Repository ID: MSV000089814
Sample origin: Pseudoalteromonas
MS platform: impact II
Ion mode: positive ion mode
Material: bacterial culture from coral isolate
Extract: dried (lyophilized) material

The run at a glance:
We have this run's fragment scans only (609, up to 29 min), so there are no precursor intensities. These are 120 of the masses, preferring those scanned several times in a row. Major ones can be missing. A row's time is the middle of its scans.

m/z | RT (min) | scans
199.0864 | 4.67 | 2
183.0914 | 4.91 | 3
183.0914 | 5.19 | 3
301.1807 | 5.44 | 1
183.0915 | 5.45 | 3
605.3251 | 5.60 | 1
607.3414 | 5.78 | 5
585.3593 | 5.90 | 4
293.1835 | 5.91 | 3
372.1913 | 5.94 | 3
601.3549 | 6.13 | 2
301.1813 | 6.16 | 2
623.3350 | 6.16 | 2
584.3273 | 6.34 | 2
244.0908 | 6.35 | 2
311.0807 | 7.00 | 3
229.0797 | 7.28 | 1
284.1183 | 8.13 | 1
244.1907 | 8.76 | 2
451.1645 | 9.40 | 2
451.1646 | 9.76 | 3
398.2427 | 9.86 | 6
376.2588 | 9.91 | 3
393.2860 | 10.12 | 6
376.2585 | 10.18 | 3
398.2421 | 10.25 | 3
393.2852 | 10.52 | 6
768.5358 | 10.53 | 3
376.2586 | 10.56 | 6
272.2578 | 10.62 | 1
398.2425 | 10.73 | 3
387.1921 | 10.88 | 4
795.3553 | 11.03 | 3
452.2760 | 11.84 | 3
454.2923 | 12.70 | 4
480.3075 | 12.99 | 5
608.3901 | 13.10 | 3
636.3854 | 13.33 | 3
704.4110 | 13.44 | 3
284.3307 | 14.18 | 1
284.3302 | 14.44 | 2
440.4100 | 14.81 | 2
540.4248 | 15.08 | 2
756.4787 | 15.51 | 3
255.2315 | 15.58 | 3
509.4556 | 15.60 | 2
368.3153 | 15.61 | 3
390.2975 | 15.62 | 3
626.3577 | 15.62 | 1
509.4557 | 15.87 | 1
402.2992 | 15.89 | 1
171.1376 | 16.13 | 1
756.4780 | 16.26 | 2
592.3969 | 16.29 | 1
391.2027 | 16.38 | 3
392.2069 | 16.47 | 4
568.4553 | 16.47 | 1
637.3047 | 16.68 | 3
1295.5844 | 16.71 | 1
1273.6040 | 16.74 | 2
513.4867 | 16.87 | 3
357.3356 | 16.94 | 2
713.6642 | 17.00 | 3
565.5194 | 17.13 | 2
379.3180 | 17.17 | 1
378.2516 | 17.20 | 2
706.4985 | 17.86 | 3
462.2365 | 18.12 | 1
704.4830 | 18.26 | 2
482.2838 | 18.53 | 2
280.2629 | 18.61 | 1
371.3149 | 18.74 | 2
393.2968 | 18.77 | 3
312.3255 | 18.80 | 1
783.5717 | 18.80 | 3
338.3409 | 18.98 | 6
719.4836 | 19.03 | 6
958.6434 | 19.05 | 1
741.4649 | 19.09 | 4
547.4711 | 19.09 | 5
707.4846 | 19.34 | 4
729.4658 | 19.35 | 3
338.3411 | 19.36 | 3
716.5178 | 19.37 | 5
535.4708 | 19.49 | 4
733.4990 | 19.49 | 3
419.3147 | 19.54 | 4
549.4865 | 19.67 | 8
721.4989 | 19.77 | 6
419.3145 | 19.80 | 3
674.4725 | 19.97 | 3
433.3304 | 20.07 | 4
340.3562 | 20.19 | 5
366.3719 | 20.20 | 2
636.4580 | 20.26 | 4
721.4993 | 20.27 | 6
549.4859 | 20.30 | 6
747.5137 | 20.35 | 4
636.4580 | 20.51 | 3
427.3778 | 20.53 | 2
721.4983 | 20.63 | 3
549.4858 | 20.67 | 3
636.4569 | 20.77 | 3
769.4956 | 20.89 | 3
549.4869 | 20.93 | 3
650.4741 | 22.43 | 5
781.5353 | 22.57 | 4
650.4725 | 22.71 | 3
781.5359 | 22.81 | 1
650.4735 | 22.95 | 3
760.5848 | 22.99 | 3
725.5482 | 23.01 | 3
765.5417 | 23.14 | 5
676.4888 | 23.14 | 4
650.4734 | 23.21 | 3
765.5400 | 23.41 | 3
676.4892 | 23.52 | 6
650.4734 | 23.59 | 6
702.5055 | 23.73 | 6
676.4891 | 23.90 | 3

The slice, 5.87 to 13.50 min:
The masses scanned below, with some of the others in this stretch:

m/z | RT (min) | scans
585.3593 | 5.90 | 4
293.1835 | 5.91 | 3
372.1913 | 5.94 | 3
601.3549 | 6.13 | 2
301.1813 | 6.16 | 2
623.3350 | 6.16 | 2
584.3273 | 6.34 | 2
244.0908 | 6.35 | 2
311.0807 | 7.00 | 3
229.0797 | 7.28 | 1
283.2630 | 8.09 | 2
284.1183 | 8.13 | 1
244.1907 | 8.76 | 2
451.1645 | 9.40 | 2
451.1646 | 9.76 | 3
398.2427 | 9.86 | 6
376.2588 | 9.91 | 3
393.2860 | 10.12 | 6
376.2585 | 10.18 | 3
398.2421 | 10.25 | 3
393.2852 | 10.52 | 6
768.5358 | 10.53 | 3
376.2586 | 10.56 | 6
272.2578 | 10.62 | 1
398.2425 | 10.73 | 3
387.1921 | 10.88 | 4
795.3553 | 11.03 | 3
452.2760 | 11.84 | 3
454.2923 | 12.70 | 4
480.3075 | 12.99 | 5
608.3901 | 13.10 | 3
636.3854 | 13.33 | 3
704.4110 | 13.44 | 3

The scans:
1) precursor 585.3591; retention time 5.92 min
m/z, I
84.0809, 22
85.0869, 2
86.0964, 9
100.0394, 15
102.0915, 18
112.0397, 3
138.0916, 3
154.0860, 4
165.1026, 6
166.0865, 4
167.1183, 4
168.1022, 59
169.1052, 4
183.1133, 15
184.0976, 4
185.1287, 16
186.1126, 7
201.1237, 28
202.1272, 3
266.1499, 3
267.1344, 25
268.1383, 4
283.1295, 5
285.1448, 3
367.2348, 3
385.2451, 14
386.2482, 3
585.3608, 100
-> Assigned product ions: 201.1237 C9H17N2O3+, 185.1287 C9H17N2O2+, 168.1022 C9H14NO2+, 102.0915 C5H12NO+, 100.0394 C4H6NO2+, 84.0809 C5H10N+. Likely formula C27H48N6O8 ([M+H]+, ion C27H49N6O8+). (p = 0.99) Class: Macrolactams.

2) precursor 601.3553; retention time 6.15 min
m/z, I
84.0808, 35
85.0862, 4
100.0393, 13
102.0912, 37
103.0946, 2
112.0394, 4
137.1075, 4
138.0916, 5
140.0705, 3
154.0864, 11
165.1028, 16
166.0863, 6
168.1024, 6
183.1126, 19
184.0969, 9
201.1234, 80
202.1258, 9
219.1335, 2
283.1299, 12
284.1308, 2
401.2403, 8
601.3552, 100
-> Peaks explained: 201.1234 C9H17N2O3+, 102.0912 C5H12NO+, 84.0808 C5H10N+. [M+H]+ of deferrioxamine E (C27H48N6O9); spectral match. O=C1CCC(=O)N(O)CCCCCNC(=O)CCC(=O)N(O)CCCCCNC(=O)CCC(=O)N(O)CCCCCN1. Compound class: Macrolactams.

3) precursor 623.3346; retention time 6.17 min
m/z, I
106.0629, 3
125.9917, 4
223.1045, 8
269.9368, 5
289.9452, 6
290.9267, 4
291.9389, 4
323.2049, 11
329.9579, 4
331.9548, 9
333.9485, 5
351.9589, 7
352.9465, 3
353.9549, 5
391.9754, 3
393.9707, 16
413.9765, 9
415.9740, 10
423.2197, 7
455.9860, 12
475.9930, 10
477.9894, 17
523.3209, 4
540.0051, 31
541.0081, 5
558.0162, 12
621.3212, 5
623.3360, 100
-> Comes out with scan 2, and together they fit one molecule, C27H48N6O9, as [M+H]+ there and [M+Na]+ here. So this ion is probably C27H48N6NaO9+.

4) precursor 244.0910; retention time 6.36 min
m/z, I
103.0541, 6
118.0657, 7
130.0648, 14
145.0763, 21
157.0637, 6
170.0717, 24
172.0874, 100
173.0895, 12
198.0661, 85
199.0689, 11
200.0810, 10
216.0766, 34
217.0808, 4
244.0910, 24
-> By mass alone: 145.0763 C9H9N2+, 130.0648 C9H8N+, 118.0657 C8H8N+, 103.0541 C8H7+. No formula scored well. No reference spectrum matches.

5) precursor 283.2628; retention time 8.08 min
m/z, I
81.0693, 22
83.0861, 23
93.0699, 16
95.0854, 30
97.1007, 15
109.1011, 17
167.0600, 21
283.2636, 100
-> Peaks explained: 109.1011 C8H13+, 95.0854 C7H11+, 83.0861 C6H11+, 81.0693 C6H9+. Likely formula C18H34O2 ([M+H]+, ion C18H35O2+). (p = 0.79)

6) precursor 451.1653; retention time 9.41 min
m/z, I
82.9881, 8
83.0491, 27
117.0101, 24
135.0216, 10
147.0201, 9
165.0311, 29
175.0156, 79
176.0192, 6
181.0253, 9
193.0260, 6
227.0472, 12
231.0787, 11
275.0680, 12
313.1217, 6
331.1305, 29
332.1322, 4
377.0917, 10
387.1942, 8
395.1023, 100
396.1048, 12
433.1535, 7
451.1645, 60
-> Precursor loses C4H8 to 395.1023. Peaks explained: 395.1023 C15H25O8P2+, 231.0787 C10H16O4P+, 227.0472 C10H12O4P+, 175.0156 C6H8O4P+, 165.0311 C5H10O4P+, 83.0491 C5H7O+. Ion formula probably C19H33O8P2+. (p = 0.61)

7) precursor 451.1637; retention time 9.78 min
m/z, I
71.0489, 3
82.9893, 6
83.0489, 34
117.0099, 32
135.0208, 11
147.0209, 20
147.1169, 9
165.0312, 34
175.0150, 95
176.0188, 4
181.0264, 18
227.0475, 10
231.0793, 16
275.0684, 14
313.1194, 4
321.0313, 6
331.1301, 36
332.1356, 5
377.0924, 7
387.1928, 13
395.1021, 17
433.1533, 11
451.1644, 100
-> Precursor loses H2O to 433.1533, C4H8 to 395.1021. Assigned ions: 175.0150 C6H8O4P+, 83.0489 C5H7O+. Ion formula probably C19H33O8P2+. (p = 0.61)

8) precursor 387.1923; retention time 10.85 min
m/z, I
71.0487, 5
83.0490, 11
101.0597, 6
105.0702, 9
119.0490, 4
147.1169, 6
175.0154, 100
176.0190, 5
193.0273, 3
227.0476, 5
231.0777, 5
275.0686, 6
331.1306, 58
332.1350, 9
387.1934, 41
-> Precursor loses C4H8 to 331.1306. Ranked ion formulas (unconfirmed): C19H32O6P+ 0.63; C24H28NaO3+ 0.22. The first would be C19H31O6P as [M+H]+. If C19H32O6P+: peaks explained: 331.1306 C15H24O6P+, 275.0686 C11H16O6P+, 175.0154 C6H8O4P+, 105.0702 C8H9+, 101.0597 C5H9O2+, 83.0490 C5H7O+. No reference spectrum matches.

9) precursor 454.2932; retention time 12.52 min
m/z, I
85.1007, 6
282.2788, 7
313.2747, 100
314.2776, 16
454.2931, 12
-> Fragment formulas: 313.2747 C19H37O3+, 282.2788 C18H36NO+, 85.1007 C6H13+. Ion formula C21H45NO7P+; adduct and structure open. (p = 1.00) Class: Glycerophospholipids.

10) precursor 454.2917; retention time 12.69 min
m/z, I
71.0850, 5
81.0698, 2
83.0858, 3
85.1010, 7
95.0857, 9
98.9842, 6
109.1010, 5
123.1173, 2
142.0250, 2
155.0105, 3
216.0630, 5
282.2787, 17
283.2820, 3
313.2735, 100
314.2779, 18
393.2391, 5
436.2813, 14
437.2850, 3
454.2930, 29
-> Assigned ions: 436.2813 C21H43NO6P+, 313.2735 C19H37O3+, 282.2787 C18H36NO+, 95.0857 C7H11+. LPE 16:0, C21H44NO7P, [M+H]+; lysophosphatidylethanolamine by its class-specific fragments.

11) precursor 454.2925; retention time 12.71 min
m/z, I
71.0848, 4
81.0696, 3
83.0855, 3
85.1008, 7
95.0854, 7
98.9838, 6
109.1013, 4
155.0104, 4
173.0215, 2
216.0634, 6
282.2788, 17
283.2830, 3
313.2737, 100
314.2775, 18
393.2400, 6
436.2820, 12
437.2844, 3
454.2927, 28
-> Peaks explained: 436.2820 C21H43NO6P+, 313.2737 C19H37O3+, 282.2788 C18H36NO+. [M+H]+ of LPE 16:0, C21H44NO7P (rule-based lipid annotation).

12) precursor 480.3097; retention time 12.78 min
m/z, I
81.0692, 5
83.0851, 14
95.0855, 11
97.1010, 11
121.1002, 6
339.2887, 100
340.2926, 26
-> Assigned ions: 339.2887 C21H39O3+, 95.0855 C7H11+, 83.0851 C6H11+. Fragments are those of a lysophosphatidylethanolamine. Mass fits LPE 18:1, C23H46NO7P, as [M+H]+.

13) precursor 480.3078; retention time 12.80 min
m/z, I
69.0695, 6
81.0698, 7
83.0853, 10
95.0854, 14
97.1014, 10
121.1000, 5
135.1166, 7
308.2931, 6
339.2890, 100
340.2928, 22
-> Peaks explained: 339.2890 C21H39O3+, 95.0854 C7H11+, 83.0853 C6H11+. LPE 18:1, C23H46NO7P, [M+H]+; lysophosphatidylethanolamine by its class-specific fragments. The chain is known only by its carbons and double bonds.

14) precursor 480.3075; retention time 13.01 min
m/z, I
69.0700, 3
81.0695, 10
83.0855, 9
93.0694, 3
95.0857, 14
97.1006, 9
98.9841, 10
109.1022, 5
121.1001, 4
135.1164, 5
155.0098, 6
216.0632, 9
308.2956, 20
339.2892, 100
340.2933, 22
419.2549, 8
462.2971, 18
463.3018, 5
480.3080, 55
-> Peaks explained: 339.2892 C21H39O3+, 308.2956 C20H38NO+. lysophosphatidylethanolamine; LPE 18:1; C23H46NO7P; [M+H]+.

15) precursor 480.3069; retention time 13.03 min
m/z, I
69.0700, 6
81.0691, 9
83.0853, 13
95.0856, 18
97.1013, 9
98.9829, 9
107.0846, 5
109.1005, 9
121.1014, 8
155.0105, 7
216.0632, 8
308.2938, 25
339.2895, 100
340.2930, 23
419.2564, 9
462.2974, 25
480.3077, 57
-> Fragment formulas: 462.2974 C23H45NO6P+, 339.2895 C21H39O3+. LPE 18:1, C23H46NO7P, [M+H]+; lysophosphatidylethanolamine by its class-specific fragments.

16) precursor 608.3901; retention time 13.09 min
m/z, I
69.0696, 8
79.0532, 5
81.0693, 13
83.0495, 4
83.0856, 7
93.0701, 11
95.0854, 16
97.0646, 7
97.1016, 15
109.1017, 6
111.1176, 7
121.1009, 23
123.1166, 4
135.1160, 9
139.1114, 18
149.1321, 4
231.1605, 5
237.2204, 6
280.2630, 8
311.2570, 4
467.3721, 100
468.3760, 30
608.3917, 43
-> Assigned product ions: 467.3721 C28H51O5+, 139.1114 C9H15O+, 121.1009 C9H13+. Ion formula C30H59NO9P+; adduct and structure open. (p = 0.95) Class: Glycerophospholipids.

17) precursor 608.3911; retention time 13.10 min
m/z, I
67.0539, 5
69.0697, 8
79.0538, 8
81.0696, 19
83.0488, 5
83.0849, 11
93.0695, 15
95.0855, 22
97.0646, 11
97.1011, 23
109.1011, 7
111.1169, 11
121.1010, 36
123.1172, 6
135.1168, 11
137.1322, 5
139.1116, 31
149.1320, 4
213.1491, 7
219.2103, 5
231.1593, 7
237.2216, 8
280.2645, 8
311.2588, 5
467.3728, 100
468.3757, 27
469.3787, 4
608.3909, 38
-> Assigned ions: 467.3728 C28H51O5+, 139.1116 C9H15O+, 121.1010 C9H13+, 97.1011 C7H13+, 95.0855 C7H11+, 81.0696 C6H9+. Ion formula C30H59NO9P+; adduct and structure open. (p = 0.95) Class: Glycerophospholipids.

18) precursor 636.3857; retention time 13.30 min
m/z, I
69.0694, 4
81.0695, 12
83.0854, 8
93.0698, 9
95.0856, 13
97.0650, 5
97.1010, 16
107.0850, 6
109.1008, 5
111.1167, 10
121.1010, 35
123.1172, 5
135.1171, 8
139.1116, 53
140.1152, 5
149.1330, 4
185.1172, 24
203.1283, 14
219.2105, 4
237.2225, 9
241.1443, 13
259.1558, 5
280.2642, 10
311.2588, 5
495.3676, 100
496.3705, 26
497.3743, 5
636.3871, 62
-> Fragments: 495.3676 C29H51O6+, 203.1283 C10H19O4+, 185.1172 C10H17O3+, 139.1116 C9H15O+, 121.1010 C9H13+, 97.1010 C7H13+. Ion formula C31H59NO10P+; adduct and structure open. (p = 0.94) Class: Glycerophospholipids.

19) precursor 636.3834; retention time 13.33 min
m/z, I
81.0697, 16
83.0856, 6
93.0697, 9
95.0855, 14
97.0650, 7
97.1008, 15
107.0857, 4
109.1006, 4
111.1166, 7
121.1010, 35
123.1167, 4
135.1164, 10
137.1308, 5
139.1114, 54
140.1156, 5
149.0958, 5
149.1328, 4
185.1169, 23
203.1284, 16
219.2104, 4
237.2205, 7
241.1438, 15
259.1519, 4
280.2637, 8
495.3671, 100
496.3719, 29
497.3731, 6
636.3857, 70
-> Ion formula C31H59NO10P+; adduct and structure open. (p = 0.94) Class: Glycerophospholipids.

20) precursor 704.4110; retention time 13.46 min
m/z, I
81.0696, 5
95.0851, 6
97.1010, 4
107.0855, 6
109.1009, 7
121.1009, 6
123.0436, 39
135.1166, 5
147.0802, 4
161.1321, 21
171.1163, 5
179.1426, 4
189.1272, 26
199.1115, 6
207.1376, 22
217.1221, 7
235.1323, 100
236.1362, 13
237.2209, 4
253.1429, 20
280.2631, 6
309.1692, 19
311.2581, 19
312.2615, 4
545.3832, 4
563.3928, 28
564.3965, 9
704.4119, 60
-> Precursor loses C2H8NO4P to 563.3928. Assigned product ions: 563.3928 C33H55O7+, 235.1323 C14H19O3+, 189.1272 C13H17O+, 123.0436 C7H7O2+. Ion formula probably C35H63NO11P+. (p = 0.81) Class: Glycerophospholipids.

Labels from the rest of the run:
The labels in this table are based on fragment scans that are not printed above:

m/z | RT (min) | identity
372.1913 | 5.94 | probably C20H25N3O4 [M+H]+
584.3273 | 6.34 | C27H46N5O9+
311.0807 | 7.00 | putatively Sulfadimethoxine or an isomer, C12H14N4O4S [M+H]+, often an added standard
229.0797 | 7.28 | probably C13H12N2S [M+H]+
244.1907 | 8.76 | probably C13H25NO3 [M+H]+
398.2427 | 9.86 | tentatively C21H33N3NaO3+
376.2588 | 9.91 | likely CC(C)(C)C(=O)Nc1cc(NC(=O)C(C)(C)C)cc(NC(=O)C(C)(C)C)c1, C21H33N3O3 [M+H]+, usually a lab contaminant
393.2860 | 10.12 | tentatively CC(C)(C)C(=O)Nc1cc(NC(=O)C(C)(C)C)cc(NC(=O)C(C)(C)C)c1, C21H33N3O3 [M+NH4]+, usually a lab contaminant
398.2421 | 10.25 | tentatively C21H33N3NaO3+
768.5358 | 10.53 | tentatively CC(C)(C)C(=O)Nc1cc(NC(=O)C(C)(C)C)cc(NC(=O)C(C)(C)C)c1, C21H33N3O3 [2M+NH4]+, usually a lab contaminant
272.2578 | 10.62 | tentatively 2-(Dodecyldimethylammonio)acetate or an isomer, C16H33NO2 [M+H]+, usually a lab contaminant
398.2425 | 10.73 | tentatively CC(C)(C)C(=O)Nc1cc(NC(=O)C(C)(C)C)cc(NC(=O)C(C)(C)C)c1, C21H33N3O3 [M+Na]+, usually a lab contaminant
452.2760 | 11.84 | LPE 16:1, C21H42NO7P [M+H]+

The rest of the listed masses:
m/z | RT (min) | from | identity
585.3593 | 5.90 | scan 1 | probably C27H48N6O8 [M+H]+
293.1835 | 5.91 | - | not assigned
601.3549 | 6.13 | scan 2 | putatively deferrioxamine E, C27H48N6O9 [M+H]+
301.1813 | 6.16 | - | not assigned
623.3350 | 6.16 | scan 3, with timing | probably [M+Na]+ of the molecule that gives 601.3549 (putatively deferrioxamine E)
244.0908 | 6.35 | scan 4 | not assigned
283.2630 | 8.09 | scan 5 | probably C18H34O2 [M+H]+
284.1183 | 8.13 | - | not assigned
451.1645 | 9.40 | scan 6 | tentatively C19H33O8P2+
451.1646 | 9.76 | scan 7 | tentatively C19H33O8P2+
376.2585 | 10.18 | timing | probably [M+H]+ of the molecule that gives 393.2860 (C21H33N3O3), usually a lab contaminant
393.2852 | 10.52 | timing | probably [M+NH4]+ of the molecule that gives 768.5358 (C21H33N3O3), usually a lab contaminant
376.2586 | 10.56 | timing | probably [M+H]+ of the molecule that gives 768.5358 (C21H33N3O3), usually a lab contaminant
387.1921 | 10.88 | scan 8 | not assigned
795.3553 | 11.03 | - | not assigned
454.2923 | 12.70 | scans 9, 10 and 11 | LPE 16:0, C21H44NO7P [M+H]+
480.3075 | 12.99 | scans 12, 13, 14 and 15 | LPE 18:1, C23H46NO7P [M+H]+
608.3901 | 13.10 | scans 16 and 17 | C30H59NO9P+
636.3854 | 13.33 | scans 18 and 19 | C31H59NO10P+
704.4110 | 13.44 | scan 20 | tentatively C35H63NO11P+

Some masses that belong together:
- At 6.13 min, 2 masses probably come from one molecule, putatively deferrioxamine E (C27H48N6O9): 601.3549 [M+H]+ and 623.3350 [M+Na]+.
- At 10.12 min, 2 masses probably come from one molecule, tentatively CC(C)(C)C(=O)Nc1cc(NC(=O)C(C)(C)C)cc(NC(=O)C(C)(C)C)c1 (C21H33N3O3), usually a lab contaminant: 393.2860 [M+NH4]+ and 376.2585 [M+H]+.
- At 10.53 min, 3 masses probably come from one molecule, tentatively CC(C)(C)C(=O)Nc1cc(NC(=O)C(C)(C)C)cc(NC(=O)C(C)(C)C)c1 (C21H33N3O3), usually a lab contaminant: 768.5358 [2M+NH4]+, 376.2586 [M+H]+ and 393.2852 [M+NH4]+.